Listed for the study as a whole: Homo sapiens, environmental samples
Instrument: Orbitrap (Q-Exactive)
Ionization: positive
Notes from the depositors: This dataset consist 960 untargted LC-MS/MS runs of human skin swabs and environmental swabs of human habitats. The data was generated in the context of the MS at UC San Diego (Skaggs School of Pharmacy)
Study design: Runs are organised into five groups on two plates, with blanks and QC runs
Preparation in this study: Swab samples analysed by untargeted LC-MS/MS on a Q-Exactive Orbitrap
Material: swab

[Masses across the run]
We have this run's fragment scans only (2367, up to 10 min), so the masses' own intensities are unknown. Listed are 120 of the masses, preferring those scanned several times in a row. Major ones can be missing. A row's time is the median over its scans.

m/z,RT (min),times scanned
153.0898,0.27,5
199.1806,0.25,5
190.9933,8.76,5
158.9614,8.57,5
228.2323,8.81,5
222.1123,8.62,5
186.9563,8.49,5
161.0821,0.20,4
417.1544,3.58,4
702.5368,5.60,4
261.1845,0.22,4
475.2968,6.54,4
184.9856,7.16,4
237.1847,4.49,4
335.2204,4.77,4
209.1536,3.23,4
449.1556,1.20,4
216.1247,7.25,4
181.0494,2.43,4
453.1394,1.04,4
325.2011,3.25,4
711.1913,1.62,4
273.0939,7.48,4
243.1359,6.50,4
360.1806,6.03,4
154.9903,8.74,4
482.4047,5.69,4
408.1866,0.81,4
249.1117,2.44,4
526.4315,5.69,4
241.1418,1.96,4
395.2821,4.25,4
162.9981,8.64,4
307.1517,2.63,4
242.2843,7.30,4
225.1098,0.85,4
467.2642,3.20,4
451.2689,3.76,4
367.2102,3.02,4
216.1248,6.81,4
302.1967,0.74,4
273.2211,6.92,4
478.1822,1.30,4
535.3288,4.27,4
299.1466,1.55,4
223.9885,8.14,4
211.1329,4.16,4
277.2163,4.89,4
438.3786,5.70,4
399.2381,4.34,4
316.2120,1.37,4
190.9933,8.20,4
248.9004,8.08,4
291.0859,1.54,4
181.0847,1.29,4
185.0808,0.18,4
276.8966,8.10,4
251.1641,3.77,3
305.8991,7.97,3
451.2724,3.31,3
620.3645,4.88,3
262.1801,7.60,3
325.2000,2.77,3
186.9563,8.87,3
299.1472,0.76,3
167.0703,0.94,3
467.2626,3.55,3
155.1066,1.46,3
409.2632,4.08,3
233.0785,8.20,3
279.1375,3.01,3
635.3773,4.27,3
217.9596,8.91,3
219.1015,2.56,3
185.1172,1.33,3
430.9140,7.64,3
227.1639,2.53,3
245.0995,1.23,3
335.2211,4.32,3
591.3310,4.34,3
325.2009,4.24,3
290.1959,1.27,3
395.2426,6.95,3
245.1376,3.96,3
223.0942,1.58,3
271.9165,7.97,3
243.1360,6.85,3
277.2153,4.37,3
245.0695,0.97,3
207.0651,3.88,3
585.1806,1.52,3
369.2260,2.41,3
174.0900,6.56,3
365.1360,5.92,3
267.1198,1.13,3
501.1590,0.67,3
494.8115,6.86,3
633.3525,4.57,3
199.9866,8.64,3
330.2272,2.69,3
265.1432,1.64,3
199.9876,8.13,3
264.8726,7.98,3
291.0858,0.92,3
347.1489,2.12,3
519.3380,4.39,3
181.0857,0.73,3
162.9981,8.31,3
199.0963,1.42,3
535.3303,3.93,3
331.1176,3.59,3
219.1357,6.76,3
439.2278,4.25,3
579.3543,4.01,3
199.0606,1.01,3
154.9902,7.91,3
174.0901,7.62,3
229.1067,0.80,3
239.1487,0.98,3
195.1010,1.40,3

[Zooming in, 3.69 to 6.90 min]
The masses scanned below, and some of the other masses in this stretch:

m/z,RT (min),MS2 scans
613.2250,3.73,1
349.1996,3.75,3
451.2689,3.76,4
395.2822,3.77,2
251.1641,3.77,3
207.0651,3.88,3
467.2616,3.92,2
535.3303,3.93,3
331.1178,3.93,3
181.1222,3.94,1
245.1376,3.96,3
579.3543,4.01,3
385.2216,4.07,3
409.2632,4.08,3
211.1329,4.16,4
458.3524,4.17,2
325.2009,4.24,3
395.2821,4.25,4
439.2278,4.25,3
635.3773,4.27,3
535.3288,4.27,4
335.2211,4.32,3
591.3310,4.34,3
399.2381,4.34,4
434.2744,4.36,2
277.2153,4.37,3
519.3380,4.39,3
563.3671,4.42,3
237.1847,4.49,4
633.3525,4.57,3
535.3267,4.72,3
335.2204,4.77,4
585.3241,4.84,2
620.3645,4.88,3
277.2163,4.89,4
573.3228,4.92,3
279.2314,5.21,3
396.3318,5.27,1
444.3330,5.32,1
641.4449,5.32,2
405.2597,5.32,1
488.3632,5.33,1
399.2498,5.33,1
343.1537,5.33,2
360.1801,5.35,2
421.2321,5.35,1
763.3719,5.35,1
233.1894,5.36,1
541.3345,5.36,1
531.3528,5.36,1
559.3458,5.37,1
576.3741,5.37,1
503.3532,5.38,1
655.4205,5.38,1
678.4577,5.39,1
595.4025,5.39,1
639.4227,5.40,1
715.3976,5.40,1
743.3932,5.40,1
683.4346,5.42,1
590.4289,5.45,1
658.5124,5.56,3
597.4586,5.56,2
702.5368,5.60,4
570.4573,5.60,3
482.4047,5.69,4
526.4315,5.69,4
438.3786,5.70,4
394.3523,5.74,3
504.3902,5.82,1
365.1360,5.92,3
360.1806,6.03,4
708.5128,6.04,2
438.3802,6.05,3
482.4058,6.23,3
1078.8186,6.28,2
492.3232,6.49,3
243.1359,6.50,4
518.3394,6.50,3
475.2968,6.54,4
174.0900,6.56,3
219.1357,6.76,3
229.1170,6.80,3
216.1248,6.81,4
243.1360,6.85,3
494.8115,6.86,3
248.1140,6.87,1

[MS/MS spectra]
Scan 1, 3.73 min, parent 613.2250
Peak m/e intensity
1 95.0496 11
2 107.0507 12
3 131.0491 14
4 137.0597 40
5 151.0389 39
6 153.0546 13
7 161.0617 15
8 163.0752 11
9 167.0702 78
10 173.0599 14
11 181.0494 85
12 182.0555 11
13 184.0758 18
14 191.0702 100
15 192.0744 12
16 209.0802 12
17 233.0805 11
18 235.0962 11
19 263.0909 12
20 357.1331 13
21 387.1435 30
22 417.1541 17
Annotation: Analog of HDPP-syringaresinol (COc1cc(C(=O)C(CO)Oc2c(OC)cc(C3OCC4C(c5cc(OC)c(O)c(OC)c5)OCC34)cc2OC)cc(OC)c1O); mass difference -30.0106, -CH2O. So [M+H]+ of C32H36O12. The link is tentative.
Peak formulas, by exact mass:
- 417.1541: C22H25O8+ (loss of C10H12O4)
- 387.1435: C21H23O7+
- 357.1331: C20H21O6+
- 263.0909: C14H15O5+
- 235.0962: C13H15O4+
- 233.0805: C13H13O4+
- 209.0802: C11H13O4+
- 191.0702: C11H11O3+
- 181.0494: C9H9O4+
- 173.0599: C11H9O2+
- 167.0702: C9H11O3+
- 163.0752: C10H11O2+
- 153.0546: C8H9O3+
- 151.0389: C8H7O3+
- 137.0597: C8H9O2+
- 131.0491: C9H7O+

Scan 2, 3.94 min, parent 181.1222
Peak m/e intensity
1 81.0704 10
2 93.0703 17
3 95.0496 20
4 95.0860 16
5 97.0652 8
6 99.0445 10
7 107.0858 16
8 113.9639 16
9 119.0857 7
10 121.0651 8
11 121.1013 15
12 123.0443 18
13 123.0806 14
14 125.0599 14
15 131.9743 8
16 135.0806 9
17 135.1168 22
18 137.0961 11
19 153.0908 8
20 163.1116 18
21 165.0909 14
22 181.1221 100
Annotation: Ion formula C11H17O2+; adduct and structure open.
Peak formulas, by exact mass:
- 181.1221: precursor
- 165.0909: C10H13O2+ (loss of CH4)
- 163.1116: C11H15O+ (loss of H2O)
- 137.0961: C9H13O+ (loss of C2H4O)
- 135.1168: C10H15+ (loss of CH2O2)
- 125.0599: C7H9O2+ (loss of C4H8)
- 123.0443: C7H7O2+ (loss of C4H10)
- 121.0651: C8H9O+ (loss of C3H8O)
- 119.0857: C9H11+ (loss of C2H6O2)
- 107.0858: C8H11+ (loss of C3H6O2)
- 99.0445: C5H7O2+ (loss of C6H10)
- 97.0652: C6H9O+ (loss of C5H8O)
- 95.0860: C7H11+ (loss of C4H6O2)
- 95.0496: C6H7O+ (loss of C5H10O)
- 93.0703: C7H9+ (loss of C4H8O2)
- 81.0704: C6H9+ (loss of C5H8O2)

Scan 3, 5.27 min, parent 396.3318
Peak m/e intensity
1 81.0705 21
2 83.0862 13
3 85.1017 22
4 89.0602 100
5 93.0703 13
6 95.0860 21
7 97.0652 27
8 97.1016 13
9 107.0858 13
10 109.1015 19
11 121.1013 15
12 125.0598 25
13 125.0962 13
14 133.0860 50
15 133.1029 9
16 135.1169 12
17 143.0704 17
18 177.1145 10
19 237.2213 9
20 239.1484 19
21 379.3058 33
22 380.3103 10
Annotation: Ion formula probably C20H46NO6+.
Peak formulas, by exact mass:
- 379.3058: C20H43O6+ (loss of NH3)
- 239.1484: C10H23O6+ (loss of C10H23N)
- 143.0704: C7H11O3+
- 135.1169: C10H15+
- 125.0598: C7H9O2+
- 109.1015: C8H13+
- 107.0858: C8H11+
- 97.1016: C7H13+
- 97.0652: C6H9O+
- 95.0860: C7H11+
- 93.0703: C7H9+
- 89.0602: C4H9O2+
- 85.1017: C6H13+
- 83.0862: C6H11+
- 81.0705: C6H9+
Possible structures for C20H42O6 [M+NH4]+ (probability):
- 18% 2-[2-[2-[2-(2-decoxyethoxy)ethoxy]ethoxy]ethoxy]ethanol, CCCCCCCCCCOCCOCCOCCOCCOCCO
- 6% CC(C)CCCCCCCOCCOCCOCCOCCOCCO
- 3% CCCCCCCCCCC(O)COCCOCCOCCOCCO
- 73% other

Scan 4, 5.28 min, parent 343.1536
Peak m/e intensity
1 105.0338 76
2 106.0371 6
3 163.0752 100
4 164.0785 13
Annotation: Tentatively Di(propylene glycol) dibenzoate, CC(COCC(C)OC(=O)c1ccccc1)OC(=O)c1ccccc1 (C20H22O5, [M+H]+). Class: Benzene and substituted derivatives.
Peak formulas, by exact mass:
- 163.0752: C10H11O2+ (loss of C10H12O3)
- 105.0338: C7H5O+
Possible structures for C20H22O5 [M+H]+ (probability):
- 61% Di(propylene glycol) dibenzoate, CC(COCC(C)OC(=O)c1ccccc1)OC(=O)c1ccccc1
- 11% 2-(2-benzoyloxypropoxy)propyl benzoate, CC(COC(=O)c1ccccc1)OCC(C)OC(=O)c1ccccc1
- 10% 3-(3-benzoyloxypropoxy)propyl benzoate, O=C(OCCCOCCCOC(=O)c1ccccc1)c1ccccc1
- 9% 2-(1-benzoyloxypropan-2-yloxy)propyl benzoate, CC(COC(=O)c1ccccc1)OC(C)COC(=O)c1ccccc1
- 9% other

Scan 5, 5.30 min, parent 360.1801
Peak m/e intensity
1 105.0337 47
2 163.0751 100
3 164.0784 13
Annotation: Appears at about the same time as scan 4, and the two masses fit one molecule, C20H22O5, as [M+H]+ there and [M+NH4]+ here. Tentatively Di(propylene glycol) dibenzoate, CC(COCC(C)OC(=O)c1ccccc1)OC(=O)c1ccccc1 (C20H22O5, [M+NH4]+). Class: Benzene and substituted derivatives.
Peak formulas, by exact mass:
- 163.0751: C10H11O2+ (loss of C10H15NO3)
- 105.0337: C7H5O+
Possible structures for C20H22O5 [M+NH4]+ (probability):
- 63% Di(propylene glycol) dibenzoate, CC(COCC(C)OC(=O)c1ccccc1)OC(=O)c1ccccc1
- 14% 2-(2-benzoyloxypropoxy)propyl benzoate, CC(COC(=O)c1ccccc1)OCC(C)OC(=O)c1ccccc1
- 6% 2-(1-benzoyloxypropan-2-yloxy)propyl benzoate, CC(COC(=O)c1ccccc1)OC(C)COC(=O)c1ccccc1
- 4% 3-(3-benzoyloxypropoxy)propyl benzoate, O=C(OCCCOCCCOC(=O)c1ccccc1)c1ccccc1
- 13% other

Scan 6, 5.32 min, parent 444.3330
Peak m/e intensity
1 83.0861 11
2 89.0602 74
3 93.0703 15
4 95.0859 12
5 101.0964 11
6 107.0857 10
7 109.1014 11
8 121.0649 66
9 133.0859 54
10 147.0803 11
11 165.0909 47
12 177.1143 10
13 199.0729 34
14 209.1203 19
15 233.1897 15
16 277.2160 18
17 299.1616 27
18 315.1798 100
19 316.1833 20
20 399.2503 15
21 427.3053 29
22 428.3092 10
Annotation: [M+NH4]+ of C24H42O6; a weak lead is CC(C)(C)CC(C)(C)c1ccc(OCCOCCOCCOCCOCCO)cc1 or something close to it. Class: Benzene and substituted derivatives.
Peak formulas, by exact mass:
- 427.3053: C24H43O6+ (loss of NH3)
- 315.1798: C16H27O6+ (loss of C8H19N)
- 233.1897: C16H25O+
- 209.1203: C15H15N+•
- 165.0909: C10H13O2+
- 147.0803: C10H11O+
- 121.0649: C8H9O+
- 109.1014: C8H13+
- 107.0857: C8H11+
- 101.0964: C6H13O+
- 95.0859: C7H11+
- 93.0703: C7H9+
- 83.0861: C6H11+
Possible structures for C24H42O6 [M+NH4]+ (probability):
- 35% CC(C)(C)CC(C)(C)c1ccc(OCCOCCOCCOCCOCCO)cc1
- 65% other

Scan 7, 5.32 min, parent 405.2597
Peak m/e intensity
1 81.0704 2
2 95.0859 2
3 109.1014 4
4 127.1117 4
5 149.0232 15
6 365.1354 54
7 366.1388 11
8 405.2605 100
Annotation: Ion formula probably C22H38NaO5+. Another ion of the same compound would help confirm this.

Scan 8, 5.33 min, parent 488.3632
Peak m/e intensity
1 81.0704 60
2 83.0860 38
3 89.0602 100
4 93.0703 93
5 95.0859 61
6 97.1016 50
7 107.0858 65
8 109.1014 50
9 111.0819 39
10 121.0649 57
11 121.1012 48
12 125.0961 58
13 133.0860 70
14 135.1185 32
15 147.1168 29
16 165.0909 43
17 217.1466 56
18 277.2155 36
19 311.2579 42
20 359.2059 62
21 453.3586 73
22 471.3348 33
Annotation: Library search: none. No formula scored well. By mass alone: 147.1168 C11H15+, 121.0649 C8H9O+, 109.1014 C8H13+, 107.0858 C8H11+, 97.1016 C7H13+, 95.0859 C7H11+, 93.0703 C7H9+, 89.0602 C4H9O2+, 83.0860 C6H11+, 81.0704 C6H9+. Often a marker: 89.0602 (polyethylene glycol unit); isomers are possible.

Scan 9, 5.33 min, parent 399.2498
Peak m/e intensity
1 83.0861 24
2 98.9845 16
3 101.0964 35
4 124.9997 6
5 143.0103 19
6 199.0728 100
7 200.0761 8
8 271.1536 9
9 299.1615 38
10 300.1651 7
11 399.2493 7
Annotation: C18H39O7P, [M+H]+: Tri(butoxyethyl)phosphate or an isomer (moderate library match). CCCCOCCOP(=O)(OCCOCCCC)OCCOCCCC.
Peak formulas, by exact mass:
- 399.2493: precursor
- 299.1615: C12H28O6P+ (loss of C6H12O)
- 199.0728: C6H16O5P+
- 143.0103: C2H8O5P+
- 124.9997: C2H6O4P+
- 101.0964: C6H13O+
- 98.9845: H4O4P+
- 83.0861: C6H11+

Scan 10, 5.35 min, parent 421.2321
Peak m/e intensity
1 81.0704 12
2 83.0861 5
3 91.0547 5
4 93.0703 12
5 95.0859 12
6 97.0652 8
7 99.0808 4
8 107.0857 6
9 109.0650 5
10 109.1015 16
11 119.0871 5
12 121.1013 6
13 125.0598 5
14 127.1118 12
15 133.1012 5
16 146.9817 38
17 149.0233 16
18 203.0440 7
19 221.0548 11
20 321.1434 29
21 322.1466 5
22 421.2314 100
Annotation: Elutes with scan 9, and together they fit one molecule, C18H39O7P, as [M+H]+ there and [M+Na]+ here. Tentatively Tri(butoxyethyl)phosphate, CCCCOCCOP(=O)(OCCOCCCC)OCCOCCCC (C18H39O7P, [M+Na]+).
Peak formulas, by exact mass:
- 421.2314: precursor
- 321.1434: C12H27NaO6P+ (loss of C6H12O)
- 221.0548: C6H15NaO5P+
- 203.0440: C6H13NaO4P+
- 146.9817: C2H5NaO4P+
- 127.1118: C8H15O+
- 125.0598: C7H9O2+
- 109.1015: C8H13+
- 109.0650: C7H9O+
- 107.0857: C8H11+
- 99.0808: C6H11O+
- 97.0652: C6H9O+
- 95.0859: C7H11+
- 93.0703: C7H9+
- 91.0547: C7H7+
- 83.0861: C6H11+
- 81.0704: C6H9+
Possible structures for C18H39O7P [M+Na]+ (probability):
- 61% Tri(butoxyethyl)phosphate, CCCCOCCOP(=O)(OCCOCCCC)OCCOCCCC
- 39% other

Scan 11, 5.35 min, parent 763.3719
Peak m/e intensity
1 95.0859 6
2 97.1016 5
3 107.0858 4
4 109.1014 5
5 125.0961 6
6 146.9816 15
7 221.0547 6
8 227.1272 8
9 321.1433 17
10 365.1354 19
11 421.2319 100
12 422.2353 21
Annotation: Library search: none. No formula scored well. By mass alone: 97.1016 C7H13+, 95.0859 C7H11+.

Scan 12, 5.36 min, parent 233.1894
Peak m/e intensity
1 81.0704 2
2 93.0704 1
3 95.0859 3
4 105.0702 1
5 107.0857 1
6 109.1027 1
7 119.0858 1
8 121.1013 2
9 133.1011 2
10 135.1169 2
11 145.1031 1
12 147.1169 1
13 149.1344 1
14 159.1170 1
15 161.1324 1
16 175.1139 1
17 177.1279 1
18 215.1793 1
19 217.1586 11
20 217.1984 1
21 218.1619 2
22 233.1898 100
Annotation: Ion formula probably C16H25O+.
Peak formulas, by exact mass:
- 233.1898: precursor
- 217.1586: C15H21O+ (loss of CH4)
- 215.1793: C16H23+ (loss of H2O)
- 177.1279: C12H17O+ (loss of C4H8)
- 161.1324: C12H17+ (loss of C4H8O)
- 159.1170: C12H15+ (loss of C4H10O)
- 147.1169: C11H15+ (loss of C5H10O)
- 135.1169: C10H15+ (loss of C6H10O)
- 119.0858: C9H11+ (loss of C7H14O)
- 107.0857: C8H11+ (loss of C8H14O)
- 105.0702: C8H9+ (loss of C8H16O)
- 95.0859: C7H11+ (loss of C9H14O)
- 93.0704: C7H9+ (loss of C9H16O)
- 81.0704: C6H9+ (loss of C10H16O)

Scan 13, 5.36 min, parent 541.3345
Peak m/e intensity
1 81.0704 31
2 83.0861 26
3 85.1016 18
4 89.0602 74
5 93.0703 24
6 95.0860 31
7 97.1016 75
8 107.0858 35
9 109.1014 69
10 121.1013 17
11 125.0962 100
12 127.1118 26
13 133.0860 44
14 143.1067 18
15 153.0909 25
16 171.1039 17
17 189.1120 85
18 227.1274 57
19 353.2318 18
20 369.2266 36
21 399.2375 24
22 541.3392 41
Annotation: Ion formula probably C29H49O9+. Another ion of the same compound would help confirm this.
Peak formulas, by exact mass:
- 541.3392: precursor
- 399.2375: C21H35O7+ (loss of C8H14O2)
- 369.2266: C20H33O6+ (loss of C9H16O3)
- 353.2318: C20H33O5+ (loss of C9H16O4)
- 227.1274: C12H19O4+
- 189.1120: C9H17O4+
- 143.1067: C8H15O2+
- 127.1118: C8H15O+
- 109.1014: C8H13+
- 107.0858: C8H11+
- 97.1016: C7H13+
- 95.0860: C7H11+
- 93.0703: C7H9+
- 89.0602: C4H9O2+
- 85.1016: C6H13+
- 83.0861: C6H11+
- 81.0704: C6H9+

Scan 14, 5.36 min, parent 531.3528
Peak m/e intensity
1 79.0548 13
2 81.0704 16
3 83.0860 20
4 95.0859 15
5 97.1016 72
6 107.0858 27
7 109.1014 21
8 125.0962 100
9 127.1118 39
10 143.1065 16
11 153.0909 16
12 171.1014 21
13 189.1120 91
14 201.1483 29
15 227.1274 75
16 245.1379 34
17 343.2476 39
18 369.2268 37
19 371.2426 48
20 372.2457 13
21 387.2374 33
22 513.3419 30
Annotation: Ion formula probably C28H51O9+.
Peak formulas, by exact mass:
- 513.3419: C28H49O8+ (loss of H2O)
- 387.2374: C20H35O7+ (loss of C8H16O2)
- 371.2426: C20H35O6+ (loss of C8H16O3)
- 369.2268: C20H33O6+ (loss of C8H18O3)
- 343.2476: C19H35O5+ (loss of C9H16O4)
- 245.1379: C12H21O5+
- 227.1274: C12H19O4+
- 201.1483: C11H21O3+
- 189.1120: C9H17O4+
- 171.1014: C9H15O3+
- 143.1065: C8H15O2+
- 127.1118: C8H15O+
- 109.1014: C8H13+
- 107.0858: C8H11+
- 97.1016: C7H13+
- 95.0859: C7H11+
- 83.0860: C6H11+
- 81.0704: C6H9+
- 79.0548: C6H7+

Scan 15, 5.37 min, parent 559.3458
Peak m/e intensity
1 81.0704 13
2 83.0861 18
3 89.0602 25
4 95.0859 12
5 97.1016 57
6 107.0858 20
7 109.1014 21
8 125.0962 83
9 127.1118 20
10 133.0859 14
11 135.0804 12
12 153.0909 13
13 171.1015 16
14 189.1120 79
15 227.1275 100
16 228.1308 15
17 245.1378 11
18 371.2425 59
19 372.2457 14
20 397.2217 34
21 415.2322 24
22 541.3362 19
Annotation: Ion formula probably C29H51O10+.
Peak formulas, by exact mass:
- 541.3362: C29H49O9+ (loss of H2O)
- 415.2322: C21H35O8+ (loss of C8H16O2)
- 397.2217: C21H33O7+ (loss of C8H18O3)
- 371.2425: C20H35O6+ (loss of C9H16O4)
- 245.1378: C12H21O5+
- 227.1275: C12H19O4+
- 189.1120: C9H17O4+
- 171.1015: C9H15O3+
- 127.1118: C8H15O+
- 109.1014: C8H13+
- 107.0858: C8H11+
- 97.1016: C7H13+
- 95.0859: C7H11+
- 89.0602: C4H9O2+
- 83.0861: C6H11+
- 81.0704: C6H9+

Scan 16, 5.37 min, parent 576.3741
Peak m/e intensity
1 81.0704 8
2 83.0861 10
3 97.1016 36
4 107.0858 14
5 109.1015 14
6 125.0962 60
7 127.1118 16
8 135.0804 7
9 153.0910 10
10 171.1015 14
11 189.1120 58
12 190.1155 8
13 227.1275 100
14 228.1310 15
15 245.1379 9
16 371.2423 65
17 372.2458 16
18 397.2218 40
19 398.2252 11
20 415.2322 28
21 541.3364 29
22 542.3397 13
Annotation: Ion formula probably C29H54NO10+.
Peak formulas, by exact mass:
- 541.3364: C29H49O9+ (loss of H2O + NH3)
- 415.2322: C21H35O8+ (loss of C8H19NO2)
- 371.2423: C20H35O6+
- 245.1379: C12H21O5+
- 227.1275: C12H19O4+
- 189.1120: C9H17O4+
- 171.1015: C9H15O3+
- 127.1118: C8H15O+
- 109.1015: C8H13+
- 107.0858: C8H11+
- 97.1016: C7H13+
- 83.0861: C6H11+
- 81.0704: C6H9+

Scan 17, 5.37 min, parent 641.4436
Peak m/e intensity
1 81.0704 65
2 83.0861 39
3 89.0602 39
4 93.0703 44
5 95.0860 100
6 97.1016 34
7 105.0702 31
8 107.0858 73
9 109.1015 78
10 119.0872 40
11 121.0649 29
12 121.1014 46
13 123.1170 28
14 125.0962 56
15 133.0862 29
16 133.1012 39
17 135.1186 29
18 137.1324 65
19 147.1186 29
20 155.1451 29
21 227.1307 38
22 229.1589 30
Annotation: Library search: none. No formula scored well. By mass alone: 137.1324 C10H17+, 123.1170 C9H15+, 121.0649 C8H9O+, 109.1015 C8H13+, 107.0858 C8H11+, 105.0702 C8H9+, 97.1016 C7H13+, 95.0860 C7H11+, 93.0703 C7H9+, 89.0602 C4H9O2+, 83.0861 C6H11+, 81.0704 C6H9+. Often a marker: 89.0602 (polyethylene glycol unit); isomers are possible.

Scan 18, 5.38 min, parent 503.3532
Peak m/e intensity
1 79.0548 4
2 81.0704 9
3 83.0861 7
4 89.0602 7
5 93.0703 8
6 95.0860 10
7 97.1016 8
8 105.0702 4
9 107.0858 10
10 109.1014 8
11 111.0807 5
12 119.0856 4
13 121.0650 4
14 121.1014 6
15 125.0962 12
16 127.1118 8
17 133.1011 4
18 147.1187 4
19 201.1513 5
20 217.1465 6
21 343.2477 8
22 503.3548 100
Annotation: Likely formula C25H52O8 ([M+Na]+, ion C25H52NaO8+). Another ion of the same compound would help confirm this.
Peak formulas, by exact mass:
- 503.3548: precursor
- 127.1118: C8H15O+
- 121.0650: C8H9O+
- 119.0856: C9H11+
- 111.0807: C7H11O+
- 109.1014: C8H13+
- 107.0858: C8H11+
- 105.0702: C8H9+
- 97.1016: C7H13+
- 95.0860: C7H11+
- 93.0703: C7H9+
- 89.0602: C4H9O2+
- 83.0861: C6H11+
- 81.0704: C6H9+
- 79.0548: C6H7+

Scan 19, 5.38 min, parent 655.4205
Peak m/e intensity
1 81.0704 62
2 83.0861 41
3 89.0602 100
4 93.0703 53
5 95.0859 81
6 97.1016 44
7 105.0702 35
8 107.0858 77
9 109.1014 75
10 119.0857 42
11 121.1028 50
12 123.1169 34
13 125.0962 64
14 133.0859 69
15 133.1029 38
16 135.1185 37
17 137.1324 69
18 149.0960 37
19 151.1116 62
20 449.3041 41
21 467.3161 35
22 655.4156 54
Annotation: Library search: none. No formula scored well. By mass alone: 151.1116 C10H15O+, 137.1324 C10H17+, 123.1169 C9H15+, 119.0857 C9H11+, 109.1014 C8H13+, 107.0858 C8H11+, 105.0702 C8H9+, 97.1016 C7H13+, 95.0859 C7H11+, 93.0703 C7H9+, 89.0602 C4H9O2+, 83.0861 C6H11+, 81.0704 C6H9+. Often a marker: 89.0602 (polyethylene glycol unit); isomers are possible.

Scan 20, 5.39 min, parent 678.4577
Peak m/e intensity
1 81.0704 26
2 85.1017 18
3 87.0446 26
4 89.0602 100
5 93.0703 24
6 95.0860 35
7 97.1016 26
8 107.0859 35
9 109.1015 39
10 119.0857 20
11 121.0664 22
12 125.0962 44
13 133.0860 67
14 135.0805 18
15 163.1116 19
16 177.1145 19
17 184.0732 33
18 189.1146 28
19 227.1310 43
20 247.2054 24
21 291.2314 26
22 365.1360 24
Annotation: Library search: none. Ranked ion formulas (unconfirmed): C38H64NO9+, score 0.65. Assuming C38H64NO9+: fragments: 291.2314 C19H31O2+, 247.2054 C17H27O+, 163.1116 C11H15O+, 119.0857 C9H11+, 109.1015 C8H13+, 107.0859 C8H11+, 97.1016 C7H13+, 95.0860 C7H11+, 93.0703 C7H9+, 87.0446 C4H7O2+, 85.1017 C6H13+, 81.0704 C6H9+.

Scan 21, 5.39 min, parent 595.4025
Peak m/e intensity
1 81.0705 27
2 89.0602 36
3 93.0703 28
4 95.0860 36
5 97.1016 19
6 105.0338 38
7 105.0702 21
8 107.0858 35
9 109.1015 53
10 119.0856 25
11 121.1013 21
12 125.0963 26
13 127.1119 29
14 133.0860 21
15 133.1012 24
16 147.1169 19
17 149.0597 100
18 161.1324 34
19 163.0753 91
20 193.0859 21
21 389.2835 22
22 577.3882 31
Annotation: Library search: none. Ranked ion formulas (unconfirmed): C30H59O11+, score 0.56. If right, neutral C30H58O11, [M+H]+. Assuming C30H59O11+: assigned product ions: 193.0859 C11H13O3+, 163.0753 C10H11O2+, 161.1324 C12H17+, 149.0597 C9H9O2+, 147.1169 C11H15+, 127.1119 C8H15O+, 119.0856 C9H11+, 109.1015 C8H13+, 107.0858 C8H11+, 105.0702 C8H9+, 105.0338 C7H5O+, 97.1016 C7H13+, 95.0860 C7H11+, 93.0703 C7H9+, 89.0602 C4H9O2+, 81.0705 C6H9+.

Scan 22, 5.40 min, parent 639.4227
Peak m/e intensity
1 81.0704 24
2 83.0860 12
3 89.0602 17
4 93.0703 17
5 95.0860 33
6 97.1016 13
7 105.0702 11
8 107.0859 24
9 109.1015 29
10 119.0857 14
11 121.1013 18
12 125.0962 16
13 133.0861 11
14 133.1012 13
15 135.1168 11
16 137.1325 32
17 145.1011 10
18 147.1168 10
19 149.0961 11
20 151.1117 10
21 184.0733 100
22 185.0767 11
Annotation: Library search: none. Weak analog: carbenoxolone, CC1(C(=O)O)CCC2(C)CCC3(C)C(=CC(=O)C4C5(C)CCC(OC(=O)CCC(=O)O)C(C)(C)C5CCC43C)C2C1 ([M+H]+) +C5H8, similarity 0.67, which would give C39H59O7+. No formula scored well. By mass alone: 151.1117 C10H15O+, 147.1168 C11H15+, 145.1011 C11H13+, 137.1325 C10H17+, 135.1168 C10H15+, 119.0857 C9H11+, 109.1015 C8H13+, 107.0859 C8H11+, 105.0702 C8H9+, 97.1016 C7H13+, 95.0860 C7H11+, 93.0703 C7H9+, 89.0602 C4H9O2+, 83.0860 C6H11+, 81.0704 C6H9+. Often a marker: 89.0602 (polyethylene glycol unit); isomers are possible.

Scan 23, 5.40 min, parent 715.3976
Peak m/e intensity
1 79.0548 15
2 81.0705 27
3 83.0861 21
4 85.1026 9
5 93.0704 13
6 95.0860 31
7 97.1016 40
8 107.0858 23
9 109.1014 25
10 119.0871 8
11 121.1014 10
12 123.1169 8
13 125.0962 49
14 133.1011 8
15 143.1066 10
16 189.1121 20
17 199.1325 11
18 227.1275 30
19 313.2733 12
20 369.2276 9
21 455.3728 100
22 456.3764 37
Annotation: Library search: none. Ranked ion formulas (unconfirmed): C47H55O6+, score 0.28. By mass alone: 143.1066 C8H15O2+, 123.1169 C9H15+, 109.1014 C8H13+, 107.0858 C8H11+, 97.1016 C7H13+, 95.0860 C7H11+, 93.0704 C7H9+, 83.0861 C6H11+, 81.0705 C6H9+, 79.0548 C6H7+.

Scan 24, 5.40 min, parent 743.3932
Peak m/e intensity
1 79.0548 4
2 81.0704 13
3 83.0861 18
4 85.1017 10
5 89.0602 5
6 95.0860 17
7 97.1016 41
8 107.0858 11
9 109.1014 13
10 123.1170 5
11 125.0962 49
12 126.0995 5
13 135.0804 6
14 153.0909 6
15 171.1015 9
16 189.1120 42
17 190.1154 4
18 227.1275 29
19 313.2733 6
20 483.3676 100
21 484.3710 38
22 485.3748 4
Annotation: A weak lead: PI 25:1;O2, C34H63O15P, [M+H]+. This scan alone may not settle the call.
Peak formulas, by exact mass:
- 483.3676: C28H51O6+
- 313.2733: C19H37O3+
- 227.1275: C12H19O4+
- 189.1120: C9H17O4+
- 171.1015: C9H15O3+
- 123.1170: C9H15+
- 109.1014: C8H13+
- 107.0858: C8H11+
- 97.1016: C7H13+
- 95.0860: C7H11+
- 89.0602: C4H9O2+
- 85.1017: C6H13+
- 83.0861: C6H11+
- 81.0704: C6H9+
- 79.0548: C6H7+

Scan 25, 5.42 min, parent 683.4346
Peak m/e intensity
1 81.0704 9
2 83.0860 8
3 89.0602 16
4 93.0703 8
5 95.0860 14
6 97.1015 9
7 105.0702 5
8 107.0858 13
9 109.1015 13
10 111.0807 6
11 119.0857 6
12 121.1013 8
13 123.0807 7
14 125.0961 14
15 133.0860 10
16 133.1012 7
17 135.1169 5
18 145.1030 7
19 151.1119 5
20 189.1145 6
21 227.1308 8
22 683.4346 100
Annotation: [M+Na]+ of C35H64O11; a weak lead is CCCCCCCCCc1ccc(OCCOCCOCCOCCOCCOCCOCCOCCOCCOCCO)cc1 or something close to it. Another ion of the same compound would help confirm this.
Peak formulas, by exact mass:
- 683.4346: precursor
- 151.1119: C10H15O+
- 135.1169: C10H15+
- 119.0857: C9H11+
- 111.0807: C7H11O+
- 109.1015: C8H13+
- 107.0858: C8H11+
- 105.0702: C8H9+
- 97.1015: C7H13+
- 95.0860: C7H11+
- 93.0703: C7H9+
- 89.0602: C4H9O2+
- 83.0860: C6H11+
- 81.0704: C6H9+

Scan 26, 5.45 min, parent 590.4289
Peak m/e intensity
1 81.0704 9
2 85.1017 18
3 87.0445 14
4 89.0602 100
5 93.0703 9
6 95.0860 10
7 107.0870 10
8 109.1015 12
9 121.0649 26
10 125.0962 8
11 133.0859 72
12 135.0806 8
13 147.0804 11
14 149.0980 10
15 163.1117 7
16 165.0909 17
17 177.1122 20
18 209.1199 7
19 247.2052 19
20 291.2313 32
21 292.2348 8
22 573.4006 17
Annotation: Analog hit: Nonoxynol-9 | CCCCCCCCCc1ccc(OCCOCCOCCOCCOCCOCCOCCOCCOCCO)cc1 | [M+NH4]+ | delta -44.0262 | -C2H4O. That gives C31H56O9 ([M+NH4]+). The formula is firmer than the structure.
Peak formulas, by exact mass:
- 573.4006: C31H57O9+ (loss of NH3)
- 291.2313: C19H31O2+
- 247.2052: C17H27O+
- 165.0909: C10H13O2+
- 163.1117: C11H15O+
- 147.0804: C10H11O+
- 121.0649: C8H9O+
- 93.0703: C7H9+
- 87.0445: C4H7O2+
- 85.1017: C6H13+

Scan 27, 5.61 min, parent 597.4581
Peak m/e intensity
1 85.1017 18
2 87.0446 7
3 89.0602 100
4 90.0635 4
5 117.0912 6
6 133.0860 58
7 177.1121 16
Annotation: Likely formula C31H64O10 ([M+H]+, ion C31H65O10+). Class: Organooxygen compounds.
Peak formulas, by exact mass:
- 177.1121: C8H17O4+
- 117.0912: C6H13O2+
- 89.0602: C4H9O2+
- 87.0446: C4H7O2+
- 85.1017: C6H13+
Possible structures for C31H64O10 [M+H]+ (probability):
- 29% CCCCCCCCCCCCCOCCOCCOCCOCCOCCOCCOCCOCCOCCO
- 6% CC(C)CCCCCCCCCCOCCOCCOCCOCCOCCOCCOCCOCCOCCO
- 3% CCCCCCCCCCC(C)COCCOCCOCCOCCOCCOCCOCCOCCOCCO
- 62% other

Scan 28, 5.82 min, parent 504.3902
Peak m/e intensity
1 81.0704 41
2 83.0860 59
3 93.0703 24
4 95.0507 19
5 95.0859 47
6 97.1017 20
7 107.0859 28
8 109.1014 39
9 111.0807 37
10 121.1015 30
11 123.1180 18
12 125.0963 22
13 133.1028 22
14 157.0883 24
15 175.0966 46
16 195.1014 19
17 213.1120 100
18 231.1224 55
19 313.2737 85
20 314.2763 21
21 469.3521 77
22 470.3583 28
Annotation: Ion formula C27H54NO7+; adduct and structure open. Class: Glycerolipids.
Peak formulas, by exact mass:
- 469.3521: C27H49O6+ (loss of H2O + NH3)
- 313.2737: C19H37O3+ (loss of C8H17NO4)
- 231.1224: C11H19O5+
- 213.1120: C11H17O4+
- 195.1014: C11H15O3+
- 175.0966: C8H15O4+
- 157.0883: C11H11N+•
- 111.0807: C7H11O+
- 109.1014: C8H13+
- 107.0859: C8H11+
- 97.1017: C7H13+
- 95.0859: C7H11+
- 93.0703: C7H9+
- 83.0860: C6H11+
- 81.0704: C6H9+

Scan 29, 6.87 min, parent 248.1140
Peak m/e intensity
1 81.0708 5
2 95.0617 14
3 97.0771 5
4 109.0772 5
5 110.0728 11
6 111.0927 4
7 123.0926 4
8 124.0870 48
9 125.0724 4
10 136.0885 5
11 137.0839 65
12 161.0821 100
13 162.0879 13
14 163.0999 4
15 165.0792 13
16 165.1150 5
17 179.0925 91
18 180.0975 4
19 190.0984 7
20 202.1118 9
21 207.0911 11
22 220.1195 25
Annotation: Ion formula probably C11H14N5O2+.
Peak formulas, by exact mass:
- 220.1195: C10H14N5O+ (loss of CO)
- 190.0984: C10H12N3O+ (loss of CH2N2O)
- 179.0925: C8H11N4O+ (loss of C3H3NO)
- 165.0792: C9H11NO2+•
- 161.0821: C8H9N4+ (loss of C3H5NO2)
- 137.0839: C8H11NO+•
- 124.0870: C6H10N3+ (loss of C5H4N2O2)
- 81.0708: C6H9+ (loss of C5H5N5O2)

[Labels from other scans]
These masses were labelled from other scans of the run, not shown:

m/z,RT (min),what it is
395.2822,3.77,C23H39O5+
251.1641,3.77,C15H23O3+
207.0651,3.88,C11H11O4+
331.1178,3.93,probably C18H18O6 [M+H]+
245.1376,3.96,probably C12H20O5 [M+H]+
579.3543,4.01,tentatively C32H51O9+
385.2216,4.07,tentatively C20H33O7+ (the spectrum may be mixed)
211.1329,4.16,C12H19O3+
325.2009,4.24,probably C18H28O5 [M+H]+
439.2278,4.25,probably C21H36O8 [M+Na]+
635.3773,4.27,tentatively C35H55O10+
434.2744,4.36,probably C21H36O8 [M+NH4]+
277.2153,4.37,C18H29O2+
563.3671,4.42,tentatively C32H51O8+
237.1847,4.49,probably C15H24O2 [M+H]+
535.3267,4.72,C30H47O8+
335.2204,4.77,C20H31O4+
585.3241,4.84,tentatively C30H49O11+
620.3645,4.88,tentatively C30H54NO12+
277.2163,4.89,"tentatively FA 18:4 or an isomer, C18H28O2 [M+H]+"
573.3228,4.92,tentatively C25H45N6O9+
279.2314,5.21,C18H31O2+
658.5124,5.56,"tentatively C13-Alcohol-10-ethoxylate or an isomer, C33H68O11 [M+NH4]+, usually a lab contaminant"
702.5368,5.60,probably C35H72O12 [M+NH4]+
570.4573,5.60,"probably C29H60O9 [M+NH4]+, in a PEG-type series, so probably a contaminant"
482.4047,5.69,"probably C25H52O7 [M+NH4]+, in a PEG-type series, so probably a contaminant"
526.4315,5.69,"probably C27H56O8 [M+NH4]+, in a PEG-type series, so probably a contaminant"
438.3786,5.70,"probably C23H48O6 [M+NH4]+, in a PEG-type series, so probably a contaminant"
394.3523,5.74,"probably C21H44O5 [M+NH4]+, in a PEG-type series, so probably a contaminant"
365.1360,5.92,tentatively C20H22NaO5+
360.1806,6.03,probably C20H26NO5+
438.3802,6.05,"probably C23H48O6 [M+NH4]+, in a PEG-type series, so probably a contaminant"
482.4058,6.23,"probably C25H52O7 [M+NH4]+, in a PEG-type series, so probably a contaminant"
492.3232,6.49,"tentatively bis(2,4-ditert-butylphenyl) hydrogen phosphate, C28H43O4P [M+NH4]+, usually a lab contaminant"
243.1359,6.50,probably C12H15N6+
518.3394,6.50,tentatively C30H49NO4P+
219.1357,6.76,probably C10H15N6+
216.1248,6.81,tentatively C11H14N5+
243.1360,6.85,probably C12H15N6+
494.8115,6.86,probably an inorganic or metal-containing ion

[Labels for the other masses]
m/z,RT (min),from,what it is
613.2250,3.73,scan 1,probably C32H36O12 [M+H]+
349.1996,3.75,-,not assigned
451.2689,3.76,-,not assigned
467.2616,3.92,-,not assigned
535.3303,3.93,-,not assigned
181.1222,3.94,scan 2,C11H17O2+
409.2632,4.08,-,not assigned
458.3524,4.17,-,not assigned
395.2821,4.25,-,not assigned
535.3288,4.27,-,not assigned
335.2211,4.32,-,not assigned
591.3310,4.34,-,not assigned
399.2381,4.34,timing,probably [M+H-H2O]+ of the molecule that gives 434.2744 (C21H36O8)
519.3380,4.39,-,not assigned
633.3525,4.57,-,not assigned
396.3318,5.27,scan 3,tentatively C20H46NO6+
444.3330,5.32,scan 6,"tentatively CC(C)(C)CC(C)(C)c1ccc(OCCOCCOCCOCCOCCO)cc1 or an isomer, C24H42O6 [M+NH4]+, usually a lab contaminant"
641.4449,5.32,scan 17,not assigned
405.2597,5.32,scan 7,tentatively C22H38NaO5+
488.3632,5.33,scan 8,not assigned
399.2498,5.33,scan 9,"tentatively Tri(butoxyethyl)phosphate or an isomer, C18H39O7P [M+H]+, usually a lab contaminant"
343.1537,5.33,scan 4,"tentatively Di(propylene glycol) dibenzoate, C20H22O5 [M+H]+, usually a lab contaminant"
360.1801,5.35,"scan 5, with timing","probably [M+NH4]+ of the molecule that gives 343.1537 (tentatively Di(propylene glycol) dibenzoate), usually a lab contaminant"
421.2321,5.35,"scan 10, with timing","probably [M+Na]+ of the molecule that gives 399.2498 (tentatively Tri(butoxyethyl)phosphate or an isomer), usually a lab contaminant"
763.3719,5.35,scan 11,not assigned
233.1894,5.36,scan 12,tentatively C16H25O+
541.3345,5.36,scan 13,tentatively C29H49O9+
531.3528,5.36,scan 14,tentatively C28H51O9+
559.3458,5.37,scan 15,tentatively C29H51O10+
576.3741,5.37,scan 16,tentatively C29H54NO10+
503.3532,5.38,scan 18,probably C25H52O8 [M+Na]+
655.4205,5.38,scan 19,not assigned
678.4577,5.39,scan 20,not assigned
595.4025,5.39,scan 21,not assigned
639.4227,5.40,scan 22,not assigned
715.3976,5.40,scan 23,not assigned
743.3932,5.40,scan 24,"tentatively PI 25:1;O2, C34H63O15P [M+H]+"
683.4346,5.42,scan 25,"tentatively CCCCCCCCCc1ccc(OCCOCCOCCOCCOCCOCCOCCOCCOCCOCCO)cc1 or an isomer, C35H64O11 [M+Na]+, usually a lab contaminant"
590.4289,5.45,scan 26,probably C31H56O9 [M+NH4]+
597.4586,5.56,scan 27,probably C31H64O10 [M+H]+
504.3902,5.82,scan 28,C27H54NO7+
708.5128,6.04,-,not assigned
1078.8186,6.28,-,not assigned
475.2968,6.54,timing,"probably [M+H]+ of the molecule that gives 492.3232 (C28H43O4P), usually a lab contaminant"
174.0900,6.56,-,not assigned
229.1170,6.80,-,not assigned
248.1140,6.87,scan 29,tentatively C11H14N5O2+

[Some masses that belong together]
- At 4.36 min, 2 masses probably come from one molecule, C21H36O8: 434.2744 [M+NH4]+ and 399.2381 [M+H-H2O]+.
- At 5.33 min, 2 masses probably come from one molecule, tentatively Tri(butoxyethyl)phosphate or an isomer (C18H39O7P), usually a lab contaminant: 399.2498 [M+H]+ and 421.2321 [M+Na]+.
- At 5.33 min, 2 masses probably come from one molecule, tentatively Di(propylene glycol) dibenzoate (C20H22O5), usually a lab contaminant: 343.1537 [M+H]+ and 360.1801 [M+NH4]+.
- At 6.49 min, 2 masses probably come from one molecule, tentatively bis(2,4-ditert-butylphenyl) hydrogen phosphate (C28H43O4P), usually a lab contaminant: 492.3232 [M+NH4]+ and 475.2968 [M+H]+.